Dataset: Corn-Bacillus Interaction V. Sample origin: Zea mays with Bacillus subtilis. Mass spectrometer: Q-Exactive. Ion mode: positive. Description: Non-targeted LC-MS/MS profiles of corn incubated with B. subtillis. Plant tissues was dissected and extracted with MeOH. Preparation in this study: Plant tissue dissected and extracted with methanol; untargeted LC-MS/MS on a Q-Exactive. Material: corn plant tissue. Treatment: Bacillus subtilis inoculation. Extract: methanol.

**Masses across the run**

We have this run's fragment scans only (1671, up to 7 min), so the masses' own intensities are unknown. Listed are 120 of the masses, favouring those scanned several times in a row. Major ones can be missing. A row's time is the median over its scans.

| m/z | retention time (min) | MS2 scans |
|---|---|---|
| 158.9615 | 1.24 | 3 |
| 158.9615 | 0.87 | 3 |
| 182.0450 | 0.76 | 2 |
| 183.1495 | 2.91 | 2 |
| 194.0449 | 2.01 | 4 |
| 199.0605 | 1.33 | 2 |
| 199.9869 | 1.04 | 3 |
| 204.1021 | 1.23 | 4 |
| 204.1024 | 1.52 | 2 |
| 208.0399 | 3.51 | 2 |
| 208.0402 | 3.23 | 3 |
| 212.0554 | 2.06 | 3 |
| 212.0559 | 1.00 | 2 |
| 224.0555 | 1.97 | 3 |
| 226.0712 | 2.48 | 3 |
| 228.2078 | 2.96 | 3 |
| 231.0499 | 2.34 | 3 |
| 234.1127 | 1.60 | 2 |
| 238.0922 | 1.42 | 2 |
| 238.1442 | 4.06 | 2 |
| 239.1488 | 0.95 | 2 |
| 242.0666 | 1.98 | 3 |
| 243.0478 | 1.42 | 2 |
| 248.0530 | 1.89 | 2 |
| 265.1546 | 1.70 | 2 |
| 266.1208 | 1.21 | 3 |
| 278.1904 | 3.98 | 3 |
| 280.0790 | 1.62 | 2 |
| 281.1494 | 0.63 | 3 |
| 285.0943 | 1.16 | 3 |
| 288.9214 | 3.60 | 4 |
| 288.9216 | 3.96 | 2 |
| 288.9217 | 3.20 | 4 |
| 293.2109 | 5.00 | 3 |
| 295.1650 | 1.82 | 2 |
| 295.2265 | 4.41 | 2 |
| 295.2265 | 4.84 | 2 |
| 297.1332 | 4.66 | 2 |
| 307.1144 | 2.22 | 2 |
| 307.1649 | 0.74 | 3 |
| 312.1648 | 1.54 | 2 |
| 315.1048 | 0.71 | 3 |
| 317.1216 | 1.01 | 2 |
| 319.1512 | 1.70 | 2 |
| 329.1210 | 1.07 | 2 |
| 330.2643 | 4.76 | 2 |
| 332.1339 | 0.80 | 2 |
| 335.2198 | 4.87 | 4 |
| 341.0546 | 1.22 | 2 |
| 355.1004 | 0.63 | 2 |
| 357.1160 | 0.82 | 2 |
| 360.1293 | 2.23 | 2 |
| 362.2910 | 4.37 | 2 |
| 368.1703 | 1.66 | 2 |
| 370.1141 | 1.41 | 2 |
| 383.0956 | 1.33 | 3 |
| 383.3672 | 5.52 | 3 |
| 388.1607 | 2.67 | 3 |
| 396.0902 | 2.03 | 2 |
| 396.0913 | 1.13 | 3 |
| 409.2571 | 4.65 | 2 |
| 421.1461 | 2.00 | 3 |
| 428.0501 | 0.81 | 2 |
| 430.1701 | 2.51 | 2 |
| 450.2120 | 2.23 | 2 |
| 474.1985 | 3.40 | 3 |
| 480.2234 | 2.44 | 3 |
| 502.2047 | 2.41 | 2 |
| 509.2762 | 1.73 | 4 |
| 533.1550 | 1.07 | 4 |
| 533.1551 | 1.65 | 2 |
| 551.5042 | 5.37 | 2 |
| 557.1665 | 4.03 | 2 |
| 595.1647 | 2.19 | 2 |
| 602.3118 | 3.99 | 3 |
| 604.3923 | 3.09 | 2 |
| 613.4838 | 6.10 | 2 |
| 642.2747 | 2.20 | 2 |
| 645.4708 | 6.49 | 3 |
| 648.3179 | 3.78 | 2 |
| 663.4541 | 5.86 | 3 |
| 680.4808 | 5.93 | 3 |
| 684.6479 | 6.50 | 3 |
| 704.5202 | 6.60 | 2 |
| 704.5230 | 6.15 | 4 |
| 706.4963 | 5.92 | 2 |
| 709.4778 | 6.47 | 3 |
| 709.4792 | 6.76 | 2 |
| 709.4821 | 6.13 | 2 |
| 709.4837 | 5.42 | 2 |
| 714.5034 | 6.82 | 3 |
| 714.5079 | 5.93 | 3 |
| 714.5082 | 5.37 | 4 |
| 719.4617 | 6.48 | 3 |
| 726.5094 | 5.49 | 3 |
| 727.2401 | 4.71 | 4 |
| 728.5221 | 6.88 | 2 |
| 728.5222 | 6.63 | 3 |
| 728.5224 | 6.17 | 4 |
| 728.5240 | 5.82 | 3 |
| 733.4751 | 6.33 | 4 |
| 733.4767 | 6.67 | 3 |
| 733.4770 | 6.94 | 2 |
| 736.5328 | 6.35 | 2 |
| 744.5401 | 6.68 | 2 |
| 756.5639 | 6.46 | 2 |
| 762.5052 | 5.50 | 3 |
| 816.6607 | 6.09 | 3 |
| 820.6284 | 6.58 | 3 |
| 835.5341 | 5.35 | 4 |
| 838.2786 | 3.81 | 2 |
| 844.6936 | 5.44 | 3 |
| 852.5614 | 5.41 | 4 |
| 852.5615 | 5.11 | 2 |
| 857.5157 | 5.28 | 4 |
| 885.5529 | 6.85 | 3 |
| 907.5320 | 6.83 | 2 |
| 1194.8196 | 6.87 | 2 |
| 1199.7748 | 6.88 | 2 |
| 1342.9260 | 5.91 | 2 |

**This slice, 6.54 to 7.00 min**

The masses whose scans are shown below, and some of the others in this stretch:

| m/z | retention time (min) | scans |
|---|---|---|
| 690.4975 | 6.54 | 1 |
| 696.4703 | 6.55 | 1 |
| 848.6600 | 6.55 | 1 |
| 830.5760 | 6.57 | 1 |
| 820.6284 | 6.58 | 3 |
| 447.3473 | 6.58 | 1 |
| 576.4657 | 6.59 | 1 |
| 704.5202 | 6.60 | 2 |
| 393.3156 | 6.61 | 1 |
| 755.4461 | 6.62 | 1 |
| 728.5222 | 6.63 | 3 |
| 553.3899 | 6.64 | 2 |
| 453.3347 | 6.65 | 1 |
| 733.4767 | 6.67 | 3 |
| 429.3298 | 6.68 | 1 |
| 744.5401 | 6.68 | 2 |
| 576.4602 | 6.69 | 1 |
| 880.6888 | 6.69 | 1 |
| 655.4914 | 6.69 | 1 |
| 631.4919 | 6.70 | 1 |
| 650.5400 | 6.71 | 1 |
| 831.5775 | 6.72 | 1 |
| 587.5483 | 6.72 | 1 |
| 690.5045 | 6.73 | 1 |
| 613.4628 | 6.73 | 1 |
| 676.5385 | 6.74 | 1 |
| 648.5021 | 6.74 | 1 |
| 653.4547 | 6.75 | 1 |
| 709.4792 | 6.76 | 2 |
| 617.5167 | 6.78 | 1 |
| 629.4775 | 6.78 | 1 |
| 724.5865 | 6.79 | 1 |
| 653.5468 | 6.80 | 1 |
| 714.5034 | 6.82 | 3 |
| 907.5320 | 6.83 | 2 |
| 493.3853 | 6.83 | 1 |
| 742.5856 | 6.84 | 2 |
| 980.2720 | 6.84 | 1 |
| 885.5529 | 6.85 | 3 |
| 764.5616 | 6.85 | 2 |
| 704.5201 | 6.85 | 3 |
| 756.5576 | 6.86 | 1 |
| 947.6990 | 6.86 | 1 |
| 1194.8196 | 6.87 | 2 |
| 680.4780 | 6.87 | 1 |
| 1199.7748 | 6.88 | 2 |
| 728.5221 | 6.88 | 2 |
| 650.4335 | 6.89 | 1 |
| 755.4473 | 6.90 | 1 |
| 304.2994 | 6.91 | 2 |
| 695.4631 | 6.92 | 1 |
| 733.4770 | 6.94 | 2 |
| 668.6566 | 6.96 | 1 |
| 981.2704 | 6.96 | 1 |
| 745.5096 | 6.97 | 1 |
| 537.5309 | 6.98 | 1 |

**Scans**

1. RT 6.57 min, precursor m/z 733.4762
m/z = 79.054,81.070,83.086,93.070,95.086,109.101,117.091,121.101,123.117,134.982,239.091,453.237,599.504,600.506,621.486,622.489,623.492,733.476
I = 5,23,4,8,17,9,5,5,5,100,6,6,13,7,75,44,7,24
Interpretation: [M+Na]+ of C40H71O8P; a weak lead is CCCCCC=CCC=CCCCCCCCC(=O)OCC(COP(=O)(O)OC)OC(=O)CCCCCCCC=CCC=CCCCCC or something close to it. A better scan would help confirm this.
Annotated peaks: 733.476 = precursor; 453.237 = C22H39NaO6P+; 239.091 = C12H15O5+; 134.982 = CH5NaO4P+; 123.117 = C9H15+; 121.101 = C9H13+; 117.091 = C6H13O2+; 109.101 = C8H13+; 95.086 = C7H11+; 93.070 = C7H9+; 83.086 = C6H11+; 81.070 = C6H9+; 79.054 = C6H7+

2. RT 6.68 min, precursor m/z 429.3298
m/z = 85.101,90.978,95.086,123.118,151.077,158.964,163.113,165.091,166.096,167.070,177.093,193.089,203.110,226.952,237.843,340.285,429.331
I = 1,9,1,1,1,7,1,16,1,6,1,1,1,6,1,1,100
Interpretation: Low-mass fragments fit 95.086 C7H11+, 85.101 C6H13+. No confident formula. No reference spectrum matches.

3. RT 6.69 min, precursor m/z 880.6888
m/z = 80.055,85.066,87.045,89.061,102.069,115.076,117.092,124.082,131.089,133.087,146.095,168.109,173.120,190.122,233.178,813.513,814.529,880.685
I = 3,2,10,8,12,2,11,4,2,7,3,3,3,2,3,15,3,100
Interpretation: Low-mass fragments fit 89.061 C4H9O2+, 85.066 C5H9O+. Possible markers: 89.061 (polyethylene glycol unit). No confident formula. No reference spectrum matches.

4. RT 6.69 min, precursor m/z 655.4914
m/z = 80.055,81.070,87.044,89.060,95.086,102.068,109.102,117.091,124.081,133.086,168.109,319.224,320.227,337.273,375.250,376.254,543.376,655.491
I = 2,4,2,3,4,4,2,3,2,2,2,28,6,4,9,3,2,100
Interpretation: Ion C39H68NaO6+, likely [M+Na]+ of C39H68O6; structure open. A better scan would help confirm this.
Annotated peaks: 655.491 = precursor; 375.250 = C21H36NaO4+; 319.224 = C18H32NaO3+; 117.091 = C6H13O2+; 109.102 = C8H13+; 95.086 = C7H11+; 87.044 = C4H7O2+; 81.070 = C6H9+

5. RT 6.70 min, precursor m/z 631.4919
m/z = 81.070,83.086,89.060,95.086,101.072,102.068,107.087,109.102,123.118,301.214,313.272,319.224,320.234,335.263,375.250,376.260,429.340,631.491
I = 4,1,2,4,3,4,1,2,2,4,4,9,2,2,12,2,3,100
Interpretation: Tentative composition C37H68NaO6+.
Annotated peaks: 631.491 = precursor; 375.250 = C21H36NaO4+; 319.224 = C18H32NaO3+; 301.214 = C18H30NaO2+; 123.118 = C9H15+; 107.087 = C8H11+; 95.086 = C7H11+; 83.086 = C6H11+; 81.070 = C6H9+

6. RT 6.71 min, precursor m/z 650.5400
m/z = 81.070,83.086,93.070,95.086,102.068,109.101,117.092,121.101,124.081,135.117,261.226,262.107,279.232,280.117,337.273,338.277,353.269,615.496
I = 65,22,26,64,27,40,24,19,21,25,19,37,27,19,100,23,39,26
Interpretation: Low-mass fragments fit 135.117 C10H15+, 121.101 C9H13+, 109.101 C8H13+, 95.086 C7H11+, 93.070 C7H9+, 83.086 C6H11+, 81.070 C6H9+. No confident formula. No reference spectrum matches.

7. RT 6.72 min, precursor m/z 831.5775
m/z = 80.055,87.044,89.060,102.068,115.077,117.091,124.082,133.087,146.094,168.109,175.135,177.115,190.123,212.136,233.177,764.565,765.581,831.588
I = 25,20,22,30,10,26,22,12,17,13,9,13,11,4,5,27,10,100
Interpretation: Low-mass fragments fit 117.091 C6H13O2+, 89.060 C4H9O2+, 87.044 C4H7O2+. Possible markers: 89.060 (polyethylene glycol unit). No confident formula. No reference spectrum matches.

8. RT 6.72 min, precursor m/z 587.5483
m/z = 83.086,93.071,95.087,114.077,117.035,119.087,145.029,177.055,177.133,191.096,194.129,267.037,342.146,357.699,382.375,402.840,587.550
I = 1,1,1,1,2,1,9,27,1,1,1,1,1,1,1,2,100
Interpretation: Tentative composition C36H72N2NaO2+. Another ion of the same compound would help confirm this.

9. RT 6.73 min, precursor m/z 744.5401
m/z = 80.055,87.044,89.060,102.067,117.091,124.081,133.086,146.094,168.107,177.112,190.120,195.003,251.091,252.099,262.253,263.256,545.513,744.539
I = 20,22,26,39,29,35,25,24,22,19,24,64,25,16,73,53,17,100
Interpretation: Low-mass fragments fit 133.086 C6H13O3+, 117.091 C6H13O2+, 89.060 C4H9O2+, 87.044 C4H7O2+. Possible markers: 133.086 (polyethylene glycol unit), 89.060 (polyethylene glycol unit). No confident formula. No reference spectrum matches.

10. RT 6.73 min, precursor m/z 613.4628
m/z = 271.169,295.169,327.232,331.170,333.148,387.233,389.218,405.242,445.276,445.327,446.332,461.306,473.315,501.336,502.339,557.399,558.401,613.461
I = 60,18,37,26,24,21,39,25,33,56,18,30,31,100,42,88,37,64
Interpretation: Mass differences fit C4H8 to 557.399. Ranked ion formulas (unconfirmed): C42H61O3+, score 0.20. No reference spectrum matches.

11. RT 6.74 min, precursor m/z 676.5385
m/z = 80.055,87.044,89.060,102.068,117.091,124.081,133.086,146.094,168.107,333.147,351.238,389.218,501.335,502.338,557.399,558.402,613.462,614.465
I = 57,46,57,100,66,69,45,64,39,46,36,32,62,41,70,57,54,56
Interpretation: Low-mass fragments fit 133.086 C6H13O3+, 117.091 C6H13O2+, 89.060 C4H9O2+, 87.044 C4H7O2+. Possible markers: 133.086 (polyethylene glycol unit), 89.060 (polyethylene glycol unit). No confident formula. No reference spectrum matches.

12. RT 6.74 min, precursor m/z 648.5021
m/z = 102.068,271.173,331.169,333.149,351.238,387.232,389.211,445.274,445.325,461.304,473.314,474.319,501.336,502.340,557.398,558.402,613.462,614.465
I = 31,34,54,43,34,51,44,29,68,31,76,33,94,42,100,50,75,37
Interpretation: No confident formula. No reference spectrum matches.

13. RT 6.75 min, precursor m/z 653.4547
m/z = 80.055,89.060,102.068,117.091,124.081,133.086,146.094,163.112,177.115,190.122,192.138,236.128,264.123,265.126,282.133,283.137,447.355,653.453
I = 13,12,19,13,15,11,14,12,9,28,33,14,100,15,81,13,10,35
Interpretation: Low-mass fragments fit 163.112 C11H15O+, 133.086 C6H13O3+, 89.060 C4H9O2+. No confident formula. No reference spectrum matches.

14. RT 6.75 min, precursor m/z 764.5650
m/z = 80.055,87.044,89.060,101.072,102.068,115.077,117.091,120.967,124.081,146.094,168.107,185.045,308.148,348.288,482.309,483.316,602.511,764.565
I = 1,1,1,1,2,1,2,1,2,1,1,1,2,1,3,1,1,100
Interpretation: Likely the lipid HexCer 36:2;O3 (C42H79NO9, [M+Na]+). A better scan would help confirm this.
Annotated peaks: 764.565 = precursor; 602.511 = C36H69NNaO4+ loss of C6H10O5; 348.288 = C20H39NNaO2+; 185.045 = C8H9O5+; 146.094 = C8H13NNa+; 117.091 = C6H13O2+; 87.044 = C4H7O2+

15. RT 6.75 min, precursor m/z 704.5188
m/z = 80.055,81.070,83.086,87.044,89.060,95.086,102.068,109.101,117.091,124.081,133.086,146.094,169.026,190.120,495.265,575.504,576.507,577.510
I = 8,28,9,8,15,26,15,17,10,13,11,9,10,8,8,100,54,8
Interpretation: Ion C38H75NO8P+, likely [M+NH4]+ of C38H71O8P; structure open.
Annotated peaks: 575.504 = C37H67O4+; 169.026 = C4H10O5P+; 117.091 = C6H13O2+; 109.101 = C8H13+; 95.086 = C7H11+; 87.044 = C4H7O2+; 83.086 = C6H11+; 81.070 = C6H9+

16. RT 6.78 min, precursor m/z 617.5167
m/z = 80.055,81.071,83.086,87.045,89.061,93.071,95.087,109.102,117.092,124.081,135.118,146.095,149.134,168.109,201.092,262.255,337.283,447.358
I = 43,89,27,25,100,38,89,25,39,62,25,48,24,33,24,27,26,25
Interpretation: Low-mass fragments fit 135.118 C10H15+, 117.092 C6H13O2+, 93.071 C7H9+, 87.045 C4H7O2+, 81.071 C6H9+. No confident formula. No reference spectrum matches.

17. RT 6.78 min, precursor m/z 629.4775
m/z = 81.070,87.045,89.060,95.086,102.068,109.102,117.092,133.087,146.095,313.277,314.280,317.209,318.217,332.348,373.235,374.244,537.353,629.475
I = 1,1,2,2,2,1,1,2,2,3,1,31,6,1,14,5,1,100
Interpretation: Tentative composition C37H66NaO6+.
Annotated peaks: 629.475 = precursor; 374.244 = C21H35NaO4+•; 373.235 = C21H34NaO4+; 317.209 = C18H30NaO3+; 117.092 = C6H13O2+; 95.086 = C7H11+; 87.045 = C4H7O2+

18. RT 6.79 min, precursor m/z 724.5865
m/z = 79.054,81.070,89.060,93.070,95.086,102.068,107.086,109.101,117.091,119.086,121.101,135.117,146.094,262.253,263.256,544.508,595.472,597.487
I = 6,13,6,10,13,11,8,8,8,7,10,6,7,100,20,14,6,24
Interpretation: Low-mass fragments fit 135.117 C10H15+, 121.101 C9H13+, 119.086 C9H11+, 117.091 C6H13O2+, 109.101 C8H13+, 107.086 C8H11+, 95.086 C7H11+, 93.070 C7H9+, 89.060 C4H9O2+, 81.070 C6H9+, 79.054 C6H7+. No confident formula. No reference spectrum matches.

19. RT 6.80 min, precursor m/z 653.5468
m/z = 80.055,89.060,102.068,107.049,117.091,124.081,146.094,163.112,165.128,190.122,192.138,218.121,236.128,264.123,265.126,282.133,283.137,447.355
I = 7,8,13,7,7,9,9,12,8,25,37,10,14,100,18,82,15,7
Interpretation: Low-mass fragments fit 165.128 C11H17O+, 163.112 C11H15O+, 117.091 C6H13O2+, 89.060 C4H9O2+. No confident formula. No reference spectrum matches.

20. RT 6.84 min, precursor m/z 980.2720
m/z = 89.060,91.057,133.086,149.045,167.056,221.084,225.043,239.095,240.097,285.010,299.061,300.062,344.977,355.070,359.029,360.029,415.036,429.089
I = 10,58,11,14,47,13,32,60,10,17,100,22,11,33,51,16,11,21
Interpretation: Reads as siloxane background ion.

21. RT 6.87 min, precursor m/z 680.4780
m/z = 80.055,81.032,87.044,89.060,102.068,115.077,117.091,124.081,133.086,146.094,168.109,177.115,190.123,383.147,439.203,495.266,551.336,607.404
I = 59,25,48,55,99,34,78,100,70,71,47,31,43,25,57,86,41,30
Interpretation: Low-mass fragments fit 117.091 C6H13O2+, 89.060 C4H9O2+, 87.044 C4H7O2+. Possible markers: 89.060 (polyethylene glycol unit). No confident formula. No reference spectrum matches.

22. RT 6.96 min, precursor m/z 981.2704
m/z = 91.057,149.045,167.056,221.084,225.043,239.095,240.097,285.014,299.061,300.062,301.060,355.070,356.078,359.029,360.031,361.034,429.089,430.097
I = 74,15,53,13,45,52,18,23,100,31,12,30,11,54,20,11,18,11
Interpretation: Reads as siloxane background ion.

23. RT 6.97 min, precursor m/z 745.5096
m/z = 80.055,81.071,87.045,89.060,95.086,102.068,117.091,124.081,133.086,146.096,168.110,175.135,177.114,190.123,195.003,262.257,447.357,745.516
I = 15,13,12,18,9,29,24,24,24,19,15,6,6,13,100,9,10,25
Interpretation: Low-mass fragments fit 146.096 C10H12N+, 133.086 C6H13O3+, 117.091 C6H13O2+, 95.086 C7H11+, 89.060 C4H9O2+, 81.071 C6H9+. Possible markers: 133.086 (polyethylene glycol unit), 89.060 (polyethylene glycol unit). No confident formula. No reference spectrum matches.

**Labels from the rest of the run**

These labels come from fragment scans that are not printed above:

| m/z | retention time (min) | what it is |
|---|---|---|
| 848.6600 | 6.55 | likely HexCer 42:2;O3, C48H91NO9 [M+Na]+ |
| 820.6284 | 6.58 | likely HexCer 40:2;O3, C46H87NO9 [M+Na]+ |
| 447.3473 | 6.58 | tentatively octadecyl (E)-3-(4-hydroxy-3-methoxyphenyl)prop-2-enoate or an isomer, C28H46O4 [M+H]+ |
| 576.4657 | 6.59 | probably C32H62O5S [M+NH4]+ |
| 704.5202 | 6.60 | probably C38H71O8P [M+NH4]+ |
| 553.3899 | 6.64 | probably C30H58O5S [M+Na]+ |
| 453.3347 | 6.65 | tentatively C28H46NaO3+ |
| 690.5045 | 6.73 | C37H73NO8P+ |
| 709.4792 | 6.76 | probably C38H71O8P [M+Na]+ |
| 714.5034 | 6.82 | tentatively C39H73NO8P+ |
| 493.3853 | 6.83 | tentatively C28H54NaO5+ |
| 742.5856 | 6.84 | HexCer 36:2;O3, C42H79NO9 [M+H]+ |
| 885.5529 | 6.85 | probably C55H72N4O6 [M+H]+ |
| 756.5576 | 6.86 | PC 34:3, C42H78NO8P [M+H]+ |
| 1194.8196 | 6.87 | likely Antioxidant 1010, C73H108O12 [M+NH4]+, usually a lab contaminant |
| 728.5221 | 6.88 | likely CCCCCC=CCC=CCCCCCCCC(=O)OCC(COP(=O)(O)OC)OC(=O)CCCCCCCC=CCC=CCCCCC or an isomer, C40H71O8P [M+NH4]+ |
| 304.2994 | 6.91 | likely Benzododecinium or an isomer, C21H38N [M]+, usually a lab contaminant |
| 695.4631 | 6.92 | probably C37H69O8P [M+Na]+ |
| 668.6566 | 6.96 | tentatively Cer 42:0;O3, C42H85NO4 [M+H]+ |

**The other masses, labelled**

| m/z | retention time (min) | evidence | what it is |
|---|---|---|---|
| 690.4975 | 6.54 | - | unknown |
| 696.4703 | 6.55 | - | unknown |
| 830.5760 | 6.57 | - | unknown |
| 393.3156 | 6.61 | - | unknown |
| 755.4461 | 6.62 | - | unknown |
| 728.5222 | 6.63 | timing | probably [M+NH4]+ of the molecule that gives 733.4767 (C40H71O8P) |
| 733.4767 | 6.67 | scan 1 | tentatively CCCCCC=CCC=CCCCCCCCC(=O)OCC(COP(=O)(O)OC)OC(=O)CCCCCCCC=CCC=CCCCCC or an isomer, C40H71O8P [M+Na]+ |
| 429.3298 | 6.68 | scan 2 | unknown |
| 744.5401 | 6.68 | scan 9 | unknown |
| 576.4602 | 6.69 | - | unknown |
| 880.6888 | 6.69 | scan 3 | unknown |
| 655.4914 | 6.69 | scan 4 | probably C39H68O6 [M+Na]+ |
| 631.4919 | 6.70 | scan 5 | tentatively C37H68NaO6+ |
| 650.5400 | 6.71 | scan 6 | unknown |
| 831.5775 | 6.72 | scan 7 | unknown |
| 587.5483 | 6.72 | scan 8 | tentatively C36H72N2NaO2+ |
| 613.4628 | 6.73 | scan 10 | unknown |
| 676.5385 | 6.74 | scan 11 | unknown |
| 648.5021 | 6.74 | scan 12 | unknown |
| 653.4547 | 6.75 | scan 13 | unknown |
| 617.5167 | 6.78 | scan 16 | unknown |
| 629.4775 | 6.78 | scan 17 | tentatively C37H66NaO6+ |
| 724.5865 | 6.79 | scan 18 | unknown |
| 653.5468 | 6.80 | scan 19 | unknown |
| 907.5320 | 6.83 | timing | probably [M+Na]+ of the molecule that gives 885.5529 (C55H72N4O6) |
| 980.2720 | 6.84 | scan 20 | probably a siloxane background ion |
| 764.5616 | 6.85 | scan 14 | likely HexCer 36:2;O3, C42H79NO9 [M+Na]+ |
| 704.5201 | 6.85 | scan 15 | probably C38H71O8P [M+NH4]+ |
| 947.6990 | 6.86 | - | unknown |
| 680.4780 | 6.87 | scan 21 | unknown |
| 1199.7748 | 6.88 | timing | probably [M+Na]+ of the molecule that gives 1194.8196 (likely Antioxidant 1010), usually a lab contaminant |
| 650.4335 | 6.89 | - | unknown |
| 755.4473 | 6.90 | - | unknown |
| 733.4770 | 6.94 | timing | probably [M+Na]+ of the molecule that gives 728.5221 (C40H71O8P) |
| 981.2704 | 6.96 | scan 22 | probably a siloxane background ion |
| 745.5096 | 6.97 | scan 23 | unknown |
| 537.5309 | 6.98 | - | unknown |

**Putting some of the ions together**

- At 6.67 min, 2 masses probably come from one molecule, tentatively CCCCCC=CCC=CCCCCCCCC(=O)OCC(COP(=O)(O)OC)OC(=O)CCCCCCCC=CCC=CCCCCC or an isomer (C40H71O8P): 733.4767 [M+Na]+ and 728.5222 [M+NH4]+.
- At 6.85 min, 2 masses probably come from one molecule, C55H72N4O6: 885.5529 [M+H]+ and 907.5320 [M+Na]+.
- At 6.87 min, 2 masses probably come from one molecule, likely Antioxidant 1010 (C73H108O12), usually a lab contaminant: 1194.8196 [M+NH4]+ and 1199.7748 [M+Na]+.
- At 6.88 min, 2 masses probably come from one molecule, likely CCCCCC=CCC=CCCCCCCCC(=O)OCC(COP(=O)(O)OC)OC(=O)CCCCCCCC=CCC=CCCCCC or an isomer (C40H71O8P): 728.5221 [M+NH4]+ and 733.4770 [M+Na]+.